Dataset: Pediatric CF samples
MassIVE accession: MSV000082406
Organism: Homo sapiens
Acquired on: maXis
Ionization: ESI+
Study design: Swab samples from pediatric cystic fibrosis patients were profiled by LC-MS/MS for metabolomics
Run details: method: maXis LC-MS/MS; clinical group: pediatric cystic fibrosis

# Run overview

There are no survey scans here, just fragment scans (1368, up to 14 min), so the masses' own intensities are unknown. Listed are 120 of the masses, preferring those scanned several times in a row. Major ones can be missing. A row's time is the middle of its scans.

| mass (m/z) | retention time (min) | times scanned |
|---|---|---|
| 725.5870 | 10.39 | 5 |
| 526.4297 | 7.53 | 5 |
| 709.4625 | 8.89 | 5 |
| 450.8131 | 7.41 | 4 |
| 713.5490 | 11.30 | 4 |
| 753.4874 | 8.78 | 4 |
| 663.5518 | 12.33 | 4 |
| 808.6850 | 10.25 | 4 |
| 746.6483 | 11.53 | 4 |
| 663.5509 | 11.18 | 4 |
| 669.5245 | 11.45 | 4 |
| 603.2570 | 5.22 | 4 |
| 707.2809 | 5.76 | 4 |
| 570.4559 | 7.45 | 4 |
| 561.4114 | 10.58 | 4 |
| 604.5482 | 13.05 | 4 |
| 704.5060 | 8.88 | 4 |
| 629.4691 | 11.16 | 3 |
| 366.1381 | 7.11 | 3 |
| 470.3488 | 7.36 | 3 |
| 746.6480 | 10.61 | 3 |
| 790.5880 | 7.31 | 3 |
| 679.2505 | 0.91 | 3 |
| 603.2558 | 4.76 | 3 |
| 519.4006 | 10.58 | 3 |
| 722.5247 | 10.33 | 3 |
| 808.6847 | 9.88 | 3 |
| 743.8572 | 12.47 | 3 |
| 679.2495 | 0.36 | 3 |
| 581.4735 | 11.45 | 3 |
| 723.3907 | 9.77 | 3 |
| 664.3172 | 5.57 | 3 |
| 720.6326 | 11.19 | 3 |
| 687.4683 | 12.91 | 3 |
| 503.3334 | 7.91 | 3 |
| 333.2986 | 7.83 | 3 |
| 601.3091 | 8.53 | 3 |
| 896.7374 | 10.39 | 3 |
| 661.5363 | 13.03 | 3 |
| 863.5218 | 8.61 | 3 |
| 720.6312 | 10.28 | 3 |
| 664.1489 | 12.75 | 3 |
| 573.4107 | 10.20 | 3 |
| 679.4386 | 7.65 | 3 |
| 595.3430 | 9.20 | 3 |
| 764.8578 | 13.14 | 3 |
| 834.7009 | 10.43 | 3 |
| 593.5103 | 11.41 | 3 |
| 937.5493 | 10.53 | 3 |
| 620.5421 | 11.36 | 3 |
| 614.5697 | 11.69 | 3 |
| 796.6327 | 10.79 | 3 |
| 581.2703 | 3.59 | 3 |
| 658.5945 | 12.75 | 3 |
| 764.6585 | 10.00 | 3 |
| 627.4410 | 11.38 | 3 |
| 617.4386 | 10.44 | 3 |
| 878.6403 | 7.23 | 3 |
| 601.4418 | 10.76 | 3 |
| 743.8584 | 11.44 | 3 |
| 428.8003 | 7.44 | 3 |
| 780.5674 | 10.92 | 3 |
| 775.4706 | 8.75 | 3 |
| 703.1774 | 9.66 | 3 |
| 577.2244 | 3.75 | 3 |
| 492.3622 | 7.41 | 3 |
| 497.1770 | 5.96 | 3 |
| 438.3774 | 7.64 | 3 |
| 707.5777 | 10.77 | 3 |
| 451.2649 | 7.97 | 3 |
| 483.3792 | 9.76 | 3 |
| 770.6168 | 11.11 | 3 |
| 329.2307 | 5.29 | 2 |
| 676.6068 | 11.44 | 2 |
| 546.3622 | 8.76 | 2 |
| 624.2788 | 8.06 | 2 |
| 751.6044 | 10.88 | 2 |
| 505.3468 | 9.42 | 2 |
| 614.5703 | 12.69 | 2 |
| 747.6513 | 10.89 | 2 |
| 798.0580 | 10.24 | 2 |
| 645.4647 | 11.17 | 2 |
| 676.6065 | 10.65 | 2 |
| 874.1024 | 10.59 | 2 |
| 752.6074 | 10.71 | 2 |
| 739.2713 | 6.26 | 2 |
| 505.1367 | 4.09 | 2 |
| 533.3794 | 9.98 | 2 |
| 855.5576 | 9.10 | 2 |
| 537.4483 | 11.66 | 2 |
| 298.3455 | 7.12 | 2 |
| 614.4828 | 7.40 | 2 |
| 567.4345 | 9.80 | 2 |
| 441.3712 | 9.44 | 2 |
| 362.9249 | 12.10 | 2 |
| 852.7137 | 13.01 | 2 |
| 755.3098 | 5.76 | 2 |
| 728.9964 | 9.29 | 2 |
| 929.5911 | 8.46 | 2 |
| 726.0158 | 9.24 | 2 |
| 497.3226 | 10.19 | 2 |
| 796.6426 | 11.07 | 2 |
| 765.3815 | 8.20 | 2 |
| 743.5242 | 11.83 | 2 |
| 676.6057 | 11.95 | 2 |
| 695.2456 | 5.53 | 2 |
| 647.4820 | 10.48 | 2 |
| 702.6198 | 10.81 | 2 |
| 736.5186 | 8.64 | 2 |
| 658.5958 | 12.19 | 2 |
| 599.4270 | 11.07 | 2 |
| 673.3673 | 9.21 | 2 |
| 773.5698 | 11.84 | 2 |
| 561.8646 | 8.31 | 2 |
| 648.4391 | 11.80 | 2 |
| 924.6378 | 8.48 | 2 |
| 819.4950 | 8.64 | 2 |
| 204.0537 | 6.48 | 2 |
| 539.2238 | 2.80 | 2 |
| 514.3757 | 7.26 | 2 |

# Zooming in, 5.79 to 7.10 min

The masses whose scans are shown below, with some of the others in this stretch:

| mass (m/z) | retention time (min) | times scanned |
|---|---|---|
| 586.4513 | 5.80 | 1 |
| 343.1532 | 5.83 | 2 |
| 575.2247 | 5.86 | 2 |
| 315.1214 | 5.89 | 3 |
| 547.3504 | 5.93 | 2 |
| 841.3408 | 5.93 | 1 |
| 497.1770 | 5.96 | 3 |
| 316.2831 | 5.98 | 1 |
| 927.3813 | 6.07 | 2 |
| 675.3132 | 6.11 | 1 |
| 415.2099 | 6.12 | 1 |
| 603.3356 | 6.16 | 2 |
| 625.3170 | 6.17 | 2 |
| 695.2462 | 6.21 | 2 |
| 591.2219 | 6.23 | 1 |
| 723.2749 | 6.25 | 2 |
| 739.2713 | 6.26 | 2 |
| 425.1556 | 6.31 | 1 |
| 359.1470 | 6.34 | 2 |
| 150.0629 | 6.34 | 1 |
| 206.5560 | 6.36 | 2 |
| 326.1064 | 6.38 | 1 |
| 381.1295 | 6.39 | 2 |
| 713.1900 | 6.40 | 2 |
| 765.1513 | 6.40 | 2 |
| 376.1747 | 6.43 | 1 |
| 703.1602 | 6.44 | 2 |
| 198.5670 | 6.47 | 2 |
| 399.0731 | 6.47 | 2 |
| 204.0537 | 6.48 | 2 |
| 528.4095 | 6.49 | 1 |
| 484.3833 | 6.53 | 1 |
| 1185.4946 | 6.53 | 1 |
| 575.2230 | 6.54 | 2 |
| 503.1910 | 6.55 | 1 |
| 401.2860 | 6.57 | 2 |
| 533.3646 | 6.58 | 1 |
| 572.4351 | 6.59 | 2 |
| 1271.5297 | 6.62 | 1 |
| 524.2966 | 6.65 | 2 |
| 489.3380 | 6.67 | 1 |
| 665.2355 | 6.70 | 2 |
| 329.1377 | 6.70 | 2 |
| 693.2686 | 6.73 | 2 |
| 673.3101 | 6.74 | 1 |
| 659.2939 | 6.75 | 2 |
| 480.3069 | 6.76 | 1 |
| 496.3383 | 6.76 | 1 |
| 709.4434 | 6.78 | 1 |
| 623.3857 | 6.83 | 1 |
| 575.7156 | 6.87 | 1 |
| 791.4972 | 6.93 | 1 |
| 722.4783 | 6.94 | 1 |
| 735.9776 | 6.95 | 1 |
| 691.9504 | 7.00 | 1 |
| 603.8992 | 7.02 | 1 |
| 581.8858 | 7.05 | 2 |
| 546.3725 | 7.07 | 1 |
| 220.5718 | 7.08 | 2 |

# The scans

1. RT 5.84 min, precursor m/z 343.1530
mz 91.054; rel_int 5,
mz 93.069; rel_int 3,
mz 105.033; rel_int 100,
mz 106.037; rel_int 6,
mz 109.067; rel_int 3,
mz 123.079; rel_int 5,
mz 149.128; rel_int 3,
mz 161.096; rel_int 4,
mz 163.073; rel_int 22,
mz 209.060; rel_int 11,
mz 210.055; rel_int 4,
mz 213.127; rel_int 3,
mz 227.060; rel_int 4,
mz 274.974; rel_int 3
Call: Tentatively Di(propylene glycol) dibenzoate, CC(COCC(C)OC(=O)c1ccccc1)OC(=O)c1ccccc1 or a related isomer (C20H22O5, [M+H]+). (p = 0.58).
Peak assignments: 91.054 C7H7+; 105.033 C7H5O+; 161.096 C11H13O+; 209.060 C14H9O2+
Ranked candidates for C20H22O5 [M+H]+: 0.21 Di(propylene glycol) dibenzoate, CC(COCC(C)OC(=O)c1ccccc1)OC(=O)c1ccccc1; 0.05 3-(3-benzoyloxypropoxy)propyl benzoate, O=C(OCCCOCCCOC(=O)c1ccccc1)c1ccccc1; 0.04 2-(2-benzoyloxypropoxy)propyl benzoate, CC(COC(=O)c1ccccc1)OCC(C)OC(=O)c1ccccc1; 0.70 not listed

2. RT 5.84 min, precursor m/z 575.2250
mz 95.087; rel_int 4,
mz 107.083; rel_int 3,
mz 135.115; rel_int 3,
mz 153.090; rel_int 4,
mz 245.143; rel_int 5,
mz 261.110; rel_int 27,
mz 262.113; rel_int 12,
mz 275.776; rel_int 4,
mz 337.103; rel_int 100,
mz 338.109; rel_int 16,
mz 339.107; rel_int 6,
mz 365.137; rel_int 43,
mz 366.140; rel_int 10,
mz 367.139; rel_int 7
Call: Ion C31H36NaO9+, likely [M+Na]+ of C31H36O9; structure open. This scan alone may not settle the call. (p = 0.74).
Peak assignments: 337.103 C18H18NaO5+

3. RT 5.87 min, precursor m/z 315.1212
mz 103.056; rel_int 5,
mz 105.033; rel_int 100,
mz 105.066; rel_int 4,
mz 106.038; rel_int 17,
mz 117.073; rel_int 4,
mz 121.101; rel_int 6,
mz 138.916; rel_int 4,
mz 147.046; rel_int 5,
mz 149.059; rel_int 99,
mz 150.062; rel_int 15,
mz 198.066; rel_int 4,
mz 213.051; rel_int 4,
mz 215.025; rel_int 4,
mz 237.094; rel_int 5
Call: [M+H]+ of C18H18O5; best candidate, uncertain: Diethylene glycol dibenzoate, O=C(OCCOCCOC(=O)c1ccccc1)c1ccccc1. This scan alone may not settle the call. (p = 0.68).
Peak assignments: 105.033 C7H5O+; 121.101 C9H13+; 149.059 C9H9O2+
Ranked candidates for C18H18O5 [M+H]+: 0.68 Diethylene glycol dibenzoate, O=C(OCCOCCOC(=O)c1ccccc1)c1ccccc1; 0.32 not listed

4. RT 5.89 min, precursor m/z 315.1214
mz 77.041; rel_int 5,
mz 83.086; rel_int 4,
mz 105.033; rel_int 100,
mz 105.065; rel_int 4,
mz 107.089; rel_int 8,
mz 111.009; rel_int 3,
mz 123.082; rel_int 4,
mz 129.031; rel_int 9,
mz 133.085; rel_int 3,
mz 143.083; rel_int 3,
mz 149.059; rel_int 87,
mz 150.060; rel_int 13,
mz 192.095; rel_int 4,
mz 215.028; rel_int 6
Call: [M+H]+ of C18H18O5; best candidate, uncertain: Diethylene glycol dibenzoate, O=C(OCCOCCOC(=O)c1ccccc1)c1ccccc1. (p = 0.68). Class: Benzene and substituted derivatives. This scan alone may not settle the call.
Peak assignments: 105.033 C7H5O+; 149.059 C9H9O2+
Ranked candidates for C18H18O5 [M+H]+: 0.68 Diethylene glycol dibenzoate, O=C(OCCOCCOC(=O)c1ccccc1)c1ccccc1; 0.32 not listed

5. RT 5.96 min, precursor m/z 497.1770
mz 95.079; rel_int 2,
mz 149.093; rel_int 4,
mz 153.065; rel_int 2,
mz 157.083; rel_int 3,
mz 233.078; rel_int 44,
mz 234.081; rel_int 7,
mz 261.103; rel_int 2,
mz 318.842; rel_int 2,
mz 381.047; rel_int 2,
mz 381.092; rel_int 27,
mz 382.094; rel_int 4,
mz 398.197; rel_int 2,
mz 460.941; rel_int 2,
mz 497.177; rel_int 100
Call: Tentative composition C25H30NaO9+. This scan alone may not settle the call. (p = 0.80).
Peak assignments: 149.093 C8H14NaO+; 157.083 C6H14NaO3+; 233.078 C11H14NaO4+; 381.092 C19H18NaO7+; 497.177 precursor

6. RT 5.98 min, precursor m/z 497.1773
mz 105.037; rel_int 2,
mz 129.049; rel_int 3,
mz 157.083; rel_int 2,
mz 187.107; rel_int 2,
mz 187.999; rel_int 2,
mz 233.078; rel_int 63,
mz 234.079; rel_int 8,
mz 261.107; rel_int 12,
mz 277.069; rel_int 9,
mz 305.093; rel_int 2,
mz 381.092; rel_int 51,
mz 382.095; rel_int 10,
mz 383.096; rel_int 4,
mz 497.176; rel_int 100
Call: Tentative composition C25H30NaO9+. This scan alone may not settle the call. (p = 0.80).
Peak assignments: 233.078 C11H14NaO4+; 277.069 C14H13O6+; 381.092 C19H18NaO7+; 497.176 precursor

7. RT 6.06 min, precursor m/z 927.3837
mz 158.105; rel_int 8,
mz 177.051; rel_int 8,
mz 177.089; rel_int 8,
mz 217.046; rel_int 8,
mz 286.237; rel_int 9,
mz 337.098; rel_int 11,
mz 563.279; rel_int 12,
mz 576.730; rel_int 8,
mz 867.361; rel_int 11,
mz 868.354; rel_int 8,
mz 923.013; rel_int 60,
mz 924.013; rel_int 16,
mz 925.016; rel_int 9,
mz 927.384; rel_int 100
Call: Mass differences fit C2H4O2 to 867.361. No confident formula. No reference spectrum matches.

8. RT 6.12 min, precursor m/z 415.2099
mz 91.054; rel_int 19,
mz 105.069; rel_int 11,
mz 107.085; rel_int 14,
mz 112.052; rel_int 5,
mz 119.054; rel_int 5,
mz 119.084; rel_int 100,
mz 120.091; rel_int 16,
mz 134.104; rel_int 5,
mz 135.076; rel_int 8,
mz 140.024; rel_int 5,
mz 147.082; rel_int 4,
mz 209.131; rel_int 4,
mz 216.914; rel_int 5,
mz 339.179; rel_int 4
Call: The ion is C24H31O6+. (p = 0.99).
Peak assignments: 91.054 C7H7+; 105.069 C8H9+; 107.085 C8H11+; 119.084 C9H11+; 209.131 C16H17+; 339.179 C18H27O6+

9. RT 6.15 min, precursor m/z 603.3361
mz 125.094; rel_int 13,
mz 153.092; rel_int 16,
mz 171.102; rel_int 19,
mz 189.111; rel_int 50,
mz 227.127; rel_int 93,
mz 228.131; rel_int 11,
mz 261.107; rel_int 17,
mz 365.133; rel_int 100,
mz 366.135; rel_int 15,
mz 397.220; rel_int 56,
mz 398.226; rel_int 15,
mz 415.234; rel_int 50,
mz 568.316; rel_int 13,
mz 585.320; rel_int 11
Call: Tentative composition C30H51O12+. This scan alone may not settle the call.

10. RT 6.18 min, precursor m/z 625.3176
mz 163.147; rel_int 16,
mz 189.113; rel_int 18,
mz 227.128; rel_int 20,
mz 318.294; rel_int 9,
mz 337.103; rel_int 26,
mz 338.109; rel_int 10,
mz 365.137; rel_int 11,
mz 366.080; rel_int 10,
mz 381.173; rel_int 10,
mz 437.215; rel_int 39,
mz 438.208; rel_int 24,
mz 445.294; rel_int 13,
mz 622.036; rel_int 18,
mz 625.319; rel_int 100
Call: Tentative composition C30H50NaO12+. This scan alone may not settle the call.

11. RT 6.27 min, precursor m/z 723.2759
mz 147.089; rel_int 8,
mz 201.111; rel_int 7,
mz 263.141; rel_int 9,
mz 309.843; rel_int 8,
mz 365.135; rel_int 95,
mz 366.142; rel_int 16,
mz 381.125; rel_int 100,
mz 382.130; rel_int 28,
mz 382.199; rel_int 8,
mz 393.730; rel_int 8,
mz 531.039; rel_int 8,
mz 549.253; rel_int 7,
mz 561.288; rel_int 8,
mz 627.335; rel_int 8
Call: Tentative composition C40H44NaO11+. This scan alone may not settle the call. (p = 0.72).
Peak assignments: 201.111 C10H17O4+; 263.141 C17H20NaO+; 365.135 C20H22NaO5+; 366.142 C20H23NaO5+•

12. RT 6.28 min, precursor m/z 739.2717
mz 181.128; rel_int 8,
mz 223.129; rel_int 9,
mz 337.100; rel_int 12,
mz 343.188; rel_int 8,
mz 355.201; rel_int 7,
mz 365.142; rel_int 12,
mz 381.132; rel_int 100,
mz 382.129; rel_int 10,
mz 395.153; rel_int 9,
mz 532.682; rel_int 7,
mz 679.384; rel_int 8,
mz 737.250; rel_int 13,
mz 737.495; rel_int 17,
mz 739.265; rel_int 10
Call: Tentative composition C40H44NaO12+. (p = 0.58).
Peak assignments: 223.129 C11H20NaO3+; 355.201 C24H28NaO+; 381.132 C22H21O6+; 739.265 precursor

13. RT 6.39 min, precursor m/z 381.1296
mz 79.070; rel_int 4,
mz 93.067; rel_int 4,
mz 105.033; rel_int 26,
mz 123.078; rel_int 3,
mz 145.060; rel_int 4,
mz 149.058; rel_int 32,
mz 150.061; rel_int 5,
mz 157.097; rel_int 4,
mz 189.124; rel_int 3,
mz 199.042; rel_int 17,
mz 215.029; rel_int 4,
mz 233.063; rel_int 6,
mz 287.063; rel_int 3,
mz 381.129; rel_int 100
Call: [M+Na]+ of C20H22O6; best candidate, uncertain: Triethylene glycol dibenzoate, O=C(OCCOCCOCCOC(=O)c1ccccc1)c1ccccc1. This scan alone may not settle the call. (p = 0.67).
Peak assignments: 105.033 C7H5O+; 123.078 C6H12NaO+; 149.058 C7H10NaO2+; 381.129 precursor
Ranked candidates for C20H22O6 [M+Na]+: 0.67 Triethylene glycol dibenzoate, O=C(OCCOCCOCCOC(=O)c1ccccc1)c1ccccc1; 0.07 2-[2-[2-(2-benzoyloxyethoxy)ethoxy]ethyl]benzoic acid, O=C(OCCOCCOCCc1ccccc1C(=O)O)c1ccccc1; 0.26 not listed

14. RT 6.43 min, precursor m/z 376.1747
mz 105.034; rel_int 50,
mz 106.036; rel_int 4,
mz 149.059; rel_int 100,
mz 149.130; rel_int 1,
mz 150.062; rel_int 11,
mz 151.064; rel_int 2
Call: Elutes with scan 13, and the two masses fit one molecule, C20H22O6, as [M+Na]+ there and [M+NH4]+ here. Best structure, with high confidence: Triethylene glycol dibenzoate, O=C(OCCOCCOCCOC(=O)c1ccccc1)c1ccccc1 (C20H22O6, [M+NH4]+). (p = 0.97).
Peak assignments: 105.034 C7H5O+ benzoyl; 149.059 C9H9O2+
Ranked candidates for C20H22O6 [M+NH4]+: 0.97 Triethylene glycol dibenzoate, O=C(OCCOCCOCCOC(=O)c1ccccc1)c1ccccc1; 0.03 not listed

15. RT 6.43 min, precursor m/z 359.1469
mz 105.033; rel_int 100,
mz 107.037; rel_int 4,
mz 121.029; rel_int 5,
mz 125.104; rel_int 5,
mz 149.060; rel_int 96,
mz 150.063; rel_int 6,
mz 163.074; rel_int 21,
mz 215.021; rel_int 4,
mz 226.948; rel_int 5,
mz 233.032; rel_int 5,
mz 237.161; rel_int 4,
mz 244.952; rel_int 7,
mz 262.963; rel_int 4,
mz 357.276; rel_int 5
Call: Comes out with scan 13, and the two masses fit one molecule, C20H22O6, as [M+Na]+ there and [M+H]+ here. [M+H]+ of C20H22O6; best candidate, uncertain: Triethylene glycol dibenzoate, O=C(OCCOCCOCCOC(=O)c1ccccc1)c1ccccc1. This scan alone may not settle the call. (p = 0.56).
Peak assignments: 105.033 C7H5O+; 149.060 C9H9O2+
Ranked candidates for C20H22O6 [M+H]+: 0.56 Triethylene glycol dibenzoate, O=C(OCCOCCOCCOC(=O)c1ccccc1)c1ccccc1; 0.06 2-[2-[2-(2-benzoyloxyethoxy)ethoxy]ethyl]benzoic acid, O=C(OCCOCCOCCc1ccccc1C(=O)O)c1ccccc1; 0.38 not listed

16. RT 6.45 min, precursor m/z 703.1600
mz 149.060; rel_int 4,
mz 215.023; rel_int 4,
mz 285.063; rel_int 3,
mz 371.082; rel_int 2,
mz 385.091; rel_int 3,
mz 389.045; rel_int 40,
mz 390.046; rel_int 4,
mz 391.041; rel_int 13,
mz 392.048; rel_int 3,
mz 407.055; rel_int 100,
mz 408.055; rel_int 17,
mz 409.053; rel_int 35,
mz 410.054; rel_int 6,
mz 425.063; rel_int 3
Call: Level 4: C28H32FN2O18+.
Peak assignments: 409.053 C13H14FN2O12+

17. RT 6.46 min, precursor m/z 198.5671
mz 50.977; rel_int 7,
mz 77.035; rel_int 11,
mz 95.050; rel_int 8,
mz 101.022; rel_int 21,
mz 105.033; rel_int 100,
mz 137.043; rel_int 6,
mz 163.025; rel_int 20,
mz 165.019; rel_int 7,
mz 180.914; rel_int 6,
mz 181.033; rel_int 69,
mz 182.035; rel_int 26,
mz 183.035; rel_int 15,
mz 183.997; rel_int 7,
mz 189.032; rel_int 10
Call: No confident formula. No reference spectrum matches.

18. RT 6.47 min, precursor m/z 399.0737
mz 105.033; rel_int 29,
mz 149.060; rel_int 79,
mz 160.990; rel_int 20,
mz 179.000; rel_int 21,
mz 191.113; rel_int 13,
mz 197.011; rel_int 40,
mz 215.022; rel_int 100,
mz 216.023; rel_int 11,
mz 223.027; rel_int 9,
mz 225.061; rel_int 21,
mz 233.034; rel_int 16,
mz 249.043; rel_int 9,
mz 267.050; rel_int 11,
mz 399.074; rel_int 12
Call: Candidate ion formulas, none certain: C18H15N4O5S+ 0.08. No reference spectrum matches.

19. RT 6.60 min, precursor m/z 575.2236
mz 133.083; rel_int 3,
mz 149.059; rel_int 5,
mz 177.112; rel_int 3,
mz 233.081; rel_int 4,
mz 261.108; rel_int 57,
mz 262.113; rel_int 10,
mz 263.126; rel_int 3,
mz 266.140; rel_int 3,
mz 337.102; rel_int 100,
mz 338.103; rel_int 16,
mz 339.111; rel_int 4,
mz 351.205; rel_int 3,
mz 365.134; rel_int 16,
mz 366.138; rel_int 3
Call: Tentative composition C31H36NaO9+. (p = 0.60).
Peak assignments: 149.059 C9H9O2+; 233.081 C13H13O4+; 261.108 C13H18NaO4+; 337.102 C18H18NaO5+; 365.134 C20H22NaO5+

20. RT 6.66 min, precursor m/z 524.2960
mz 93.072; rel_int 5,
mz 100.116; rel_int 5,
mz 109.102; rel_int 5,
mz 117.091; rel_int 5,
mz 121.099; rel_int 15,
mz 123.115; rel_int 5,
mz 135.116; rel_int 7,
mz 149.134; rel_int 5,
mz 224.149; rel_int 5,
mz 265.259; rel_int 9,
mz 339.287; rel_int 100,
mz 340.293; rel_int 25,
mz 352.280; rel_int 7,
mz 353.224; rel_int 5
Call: The ion is C24H47NO9P+. (p = 0.99). Class: Glycerophospholipids.
Peak assignments: 109.102 C8H13+; 117.091 C6H13O2+; 135.116 C10H15+; 224.149 C9H22NO5+; 339.287 C21H39O3+

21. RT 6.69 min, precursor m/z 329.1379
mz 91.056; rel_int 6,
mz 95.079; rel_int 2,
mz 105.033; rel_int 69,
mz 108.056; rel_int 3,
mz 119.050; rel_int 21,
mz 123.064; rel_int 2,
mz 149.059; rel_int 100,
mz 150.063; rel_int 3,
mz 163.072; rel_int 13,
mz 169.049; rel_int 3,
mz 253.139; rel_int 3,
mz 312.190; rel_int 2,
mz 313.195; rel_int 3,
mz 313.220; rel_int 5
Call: Ion C19H21O5+, likely [M+H]+ of C19H20O5; structure open. This scan alone may not settle the call. (p = 0.89).
Peak assignments: 105.033 C7H5O+; 149.059 C9H9O2+

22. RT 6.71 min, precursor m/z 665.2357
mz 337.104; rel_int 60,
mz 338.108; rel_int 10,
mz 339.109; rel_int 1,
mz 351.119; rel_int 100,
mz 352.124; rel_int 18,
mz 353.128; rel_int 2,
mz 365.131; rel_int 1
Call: Candidate ion formulas, none certain: C25H42N2NaO17+ 0.12. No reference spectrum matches.

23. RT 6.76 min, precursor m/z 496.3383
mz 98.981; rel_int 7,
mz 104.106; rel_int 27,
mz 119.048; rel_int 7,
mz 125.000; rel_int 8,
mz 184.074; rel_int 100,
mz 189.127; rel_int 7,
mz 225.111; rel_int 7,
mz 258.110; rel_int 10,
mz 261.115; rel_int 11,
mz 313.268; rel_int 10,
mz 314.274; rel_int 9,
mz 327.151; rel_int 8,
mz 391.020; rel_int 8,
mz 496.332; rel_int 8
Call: lysophosphatidylcholine; LPC 16:0; C24H50NO7P; [M+H]+.
Peak assignments: 104.106 C5H14NO+; 119.048 C8H7O+; 125.000 C2H6O4P+; 189.127 C13H17O+; 225.111 C12H17O4+; 258.110 C8H21NO6P+; 496.332 precursor

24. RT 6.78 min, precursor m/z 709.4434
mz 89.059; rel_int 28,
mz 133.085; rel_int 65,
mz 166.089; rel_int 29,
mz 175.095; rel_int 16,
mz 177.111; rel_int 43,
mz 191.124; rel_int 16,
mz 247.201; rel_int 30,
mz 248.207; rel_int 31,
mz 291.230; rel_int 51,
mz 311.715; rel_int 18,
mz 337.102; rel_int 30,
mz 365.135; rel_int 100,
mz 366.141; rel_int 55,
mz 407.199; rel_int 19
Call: Small ions: 89.059 C4H9O2+. No confident formula. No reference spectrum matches.

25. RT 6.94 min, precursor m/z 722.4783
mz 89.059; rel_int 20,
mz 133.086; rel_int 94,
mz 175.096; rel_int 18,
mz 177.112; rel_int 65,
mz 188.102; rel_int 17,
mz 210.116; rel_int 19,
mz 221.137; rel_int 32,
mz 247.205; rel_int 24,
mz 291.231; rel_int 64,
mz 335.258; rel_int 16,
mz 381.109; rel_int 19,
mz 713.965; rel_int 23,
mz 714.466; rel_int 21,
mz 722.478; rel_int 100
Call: Small ions: 133.086 C6H13O3+, 89.059 C4H9O2+. No confident formula. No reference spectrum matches.

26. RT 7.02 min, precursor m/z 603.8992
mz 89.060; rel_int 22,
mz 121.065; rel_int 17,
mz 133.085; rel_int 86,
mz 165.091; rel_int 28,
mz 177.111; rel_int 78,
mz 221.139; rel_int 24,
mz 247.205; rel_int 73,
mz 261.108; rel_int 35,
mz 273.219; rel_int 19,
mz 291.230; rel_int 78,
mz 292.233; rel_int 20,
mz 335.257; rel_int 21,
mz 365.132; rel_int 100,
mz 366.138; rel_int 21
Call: Small ions: 165.091 C10H13O2+, 121.065 C8H9O+, 89.060 C4H9O2+. No confident formula. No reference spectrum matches.

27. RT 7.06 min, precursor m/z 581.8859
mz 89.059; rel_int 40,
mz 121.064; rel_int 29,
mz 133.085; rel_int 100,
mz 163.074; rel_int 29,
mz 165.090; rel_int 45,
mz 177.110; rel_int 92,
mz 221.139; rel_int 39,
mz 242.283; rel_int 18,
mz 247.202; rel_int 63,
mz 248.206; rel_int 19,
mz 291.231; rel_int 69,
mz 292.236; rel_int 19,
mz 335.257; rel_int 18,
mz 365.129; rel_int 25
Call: Small ions: 121.064 C8H9O+, 89.059 C4H9O2+. No confident formula. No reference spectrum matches.

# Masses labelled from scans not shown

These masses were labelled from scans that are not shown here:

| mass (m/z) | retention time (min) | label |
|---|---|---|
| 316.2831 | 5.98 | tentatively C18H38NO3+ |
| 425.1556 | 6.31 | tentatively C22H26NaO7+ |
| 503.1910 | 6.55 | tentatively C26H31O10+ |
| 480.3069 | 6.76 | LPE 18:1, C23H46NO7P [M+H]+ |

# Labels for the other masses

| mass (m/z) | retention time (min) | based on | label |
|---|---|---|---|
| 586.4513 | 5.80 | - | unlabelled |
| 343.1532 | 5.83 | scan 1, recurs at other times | tentatively Di(propylene glycol) dibenzoate or an isomer, C20H22O5 [M+H]+, usually a lab contaminant (perhaps background, or a peak's tail) |
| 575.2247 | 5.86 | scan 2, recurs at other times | probably C31H36O9 [M+Na]+ (perhaps background, or a peak's tail) |
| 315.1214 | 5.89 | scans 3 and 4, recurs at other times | tentatively Diethylene glycol dibenzoate, C18H18O5 [M+H]+, usually a lab contaminant (perhaps background, or a peak's tail) |
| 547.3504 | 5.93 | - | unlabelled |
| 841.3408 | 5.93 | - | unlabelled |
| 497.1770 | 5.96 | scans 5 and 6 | tentatively C25H30NaO9+ |
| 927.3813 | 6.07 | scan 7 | unlabelled |
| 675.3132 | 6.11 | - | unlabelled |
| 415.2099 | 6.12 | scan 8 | C24H31O6+ |
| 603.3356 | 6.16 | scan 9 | tentatively C30H51O12+ |
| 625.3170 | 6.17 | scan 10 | tentatively C30H50NaO12+ |
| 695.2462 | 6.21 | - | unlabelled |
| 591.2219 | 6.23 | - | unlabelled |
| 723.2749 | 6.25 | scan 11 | tentatively C40H44NaO11+ |
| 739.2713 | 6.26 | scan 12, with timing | probably [2M+Na]+ of the molecule that gives 359.1470 (tentatively Triethylene glycol dibenzoate), usually a lab contaminant |
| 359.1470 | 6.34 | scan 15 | tentatively Triethylene glycol dibenzoate, C20H22O6 [M+H]+, usually a lab contaminant |
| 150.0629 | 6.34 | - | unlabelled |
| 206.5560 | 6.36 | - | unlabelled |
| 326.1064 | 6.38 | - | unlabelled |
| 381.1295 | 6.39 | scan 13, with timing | probably [M+Na]+ of the molecule that gives 376.1747 (Triethylene glycol dibenzoate), usually a lab contaminant |
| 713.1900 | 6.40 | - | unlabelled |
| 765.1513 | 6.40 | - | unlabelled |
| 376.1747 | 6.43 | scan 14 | Triethylene glycol dibenzoate, C20H22O6 [M+NH4]+, usually a lab contaminant |
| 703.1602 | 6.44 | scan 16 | C28H32FN2O18+ |
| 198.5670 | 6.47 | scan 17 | unlabelled |
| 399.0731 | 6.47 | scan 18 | unlabelled |
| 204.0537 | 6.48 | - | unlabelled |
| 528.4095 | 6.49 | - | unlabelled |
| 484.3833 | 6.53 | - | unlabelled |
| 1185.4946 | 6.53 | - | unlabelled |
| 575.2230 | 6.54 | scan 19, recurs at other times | tentatively C31H36NaO9+ (perhaps background, or a peak's tail) |
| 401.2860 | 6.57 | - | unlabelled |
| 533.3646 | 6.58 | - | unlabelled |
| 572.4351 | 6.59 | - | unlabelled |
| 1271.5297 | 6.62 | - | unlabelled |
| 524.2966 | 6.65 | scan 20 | C24H47NO9P+ |
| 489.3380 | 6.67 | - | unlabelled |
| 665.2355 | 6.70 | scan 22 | unlabelled |
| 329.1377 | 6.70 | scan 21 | probably C19H20O5 [M+H]+ |
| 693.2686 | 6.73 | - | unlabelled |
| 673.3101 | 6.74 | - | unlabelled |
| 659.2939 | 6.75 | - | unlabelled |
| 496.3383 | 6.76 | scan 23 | LPC 16:0, C24H50NO7P [M+H]+ |
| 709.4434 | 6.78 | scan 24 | unlabelled |
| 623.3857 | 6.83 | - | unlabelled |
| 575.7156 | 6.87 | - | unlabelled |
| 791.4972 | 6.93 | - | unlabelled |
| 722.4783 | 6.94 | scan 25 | unlabelled |
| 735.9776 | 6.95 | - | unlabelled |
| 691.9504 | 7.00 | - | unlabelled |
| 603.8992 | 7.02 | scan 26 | unlabelled |
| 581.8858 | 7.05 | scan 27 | unlabelled |
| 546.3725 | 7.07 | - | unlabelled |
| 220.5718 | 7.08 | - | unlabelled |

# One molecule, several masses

- At 6.34 min, 2 masses probably come from one molecule, tentatively Triethylene glycol dibenzoate (C20H22O6), usually a lab contaminant: 359.1470 [M+H]+ and 739.2713 [2M+Na]+.
- At 6.43 min, 2 masses probably come from one molecule, Triethylene glycol dibenzoate (C20H22O6), usually a lab contaminant: 376.1747 [M+NH4]+ and 381.1295 [M+Na]+.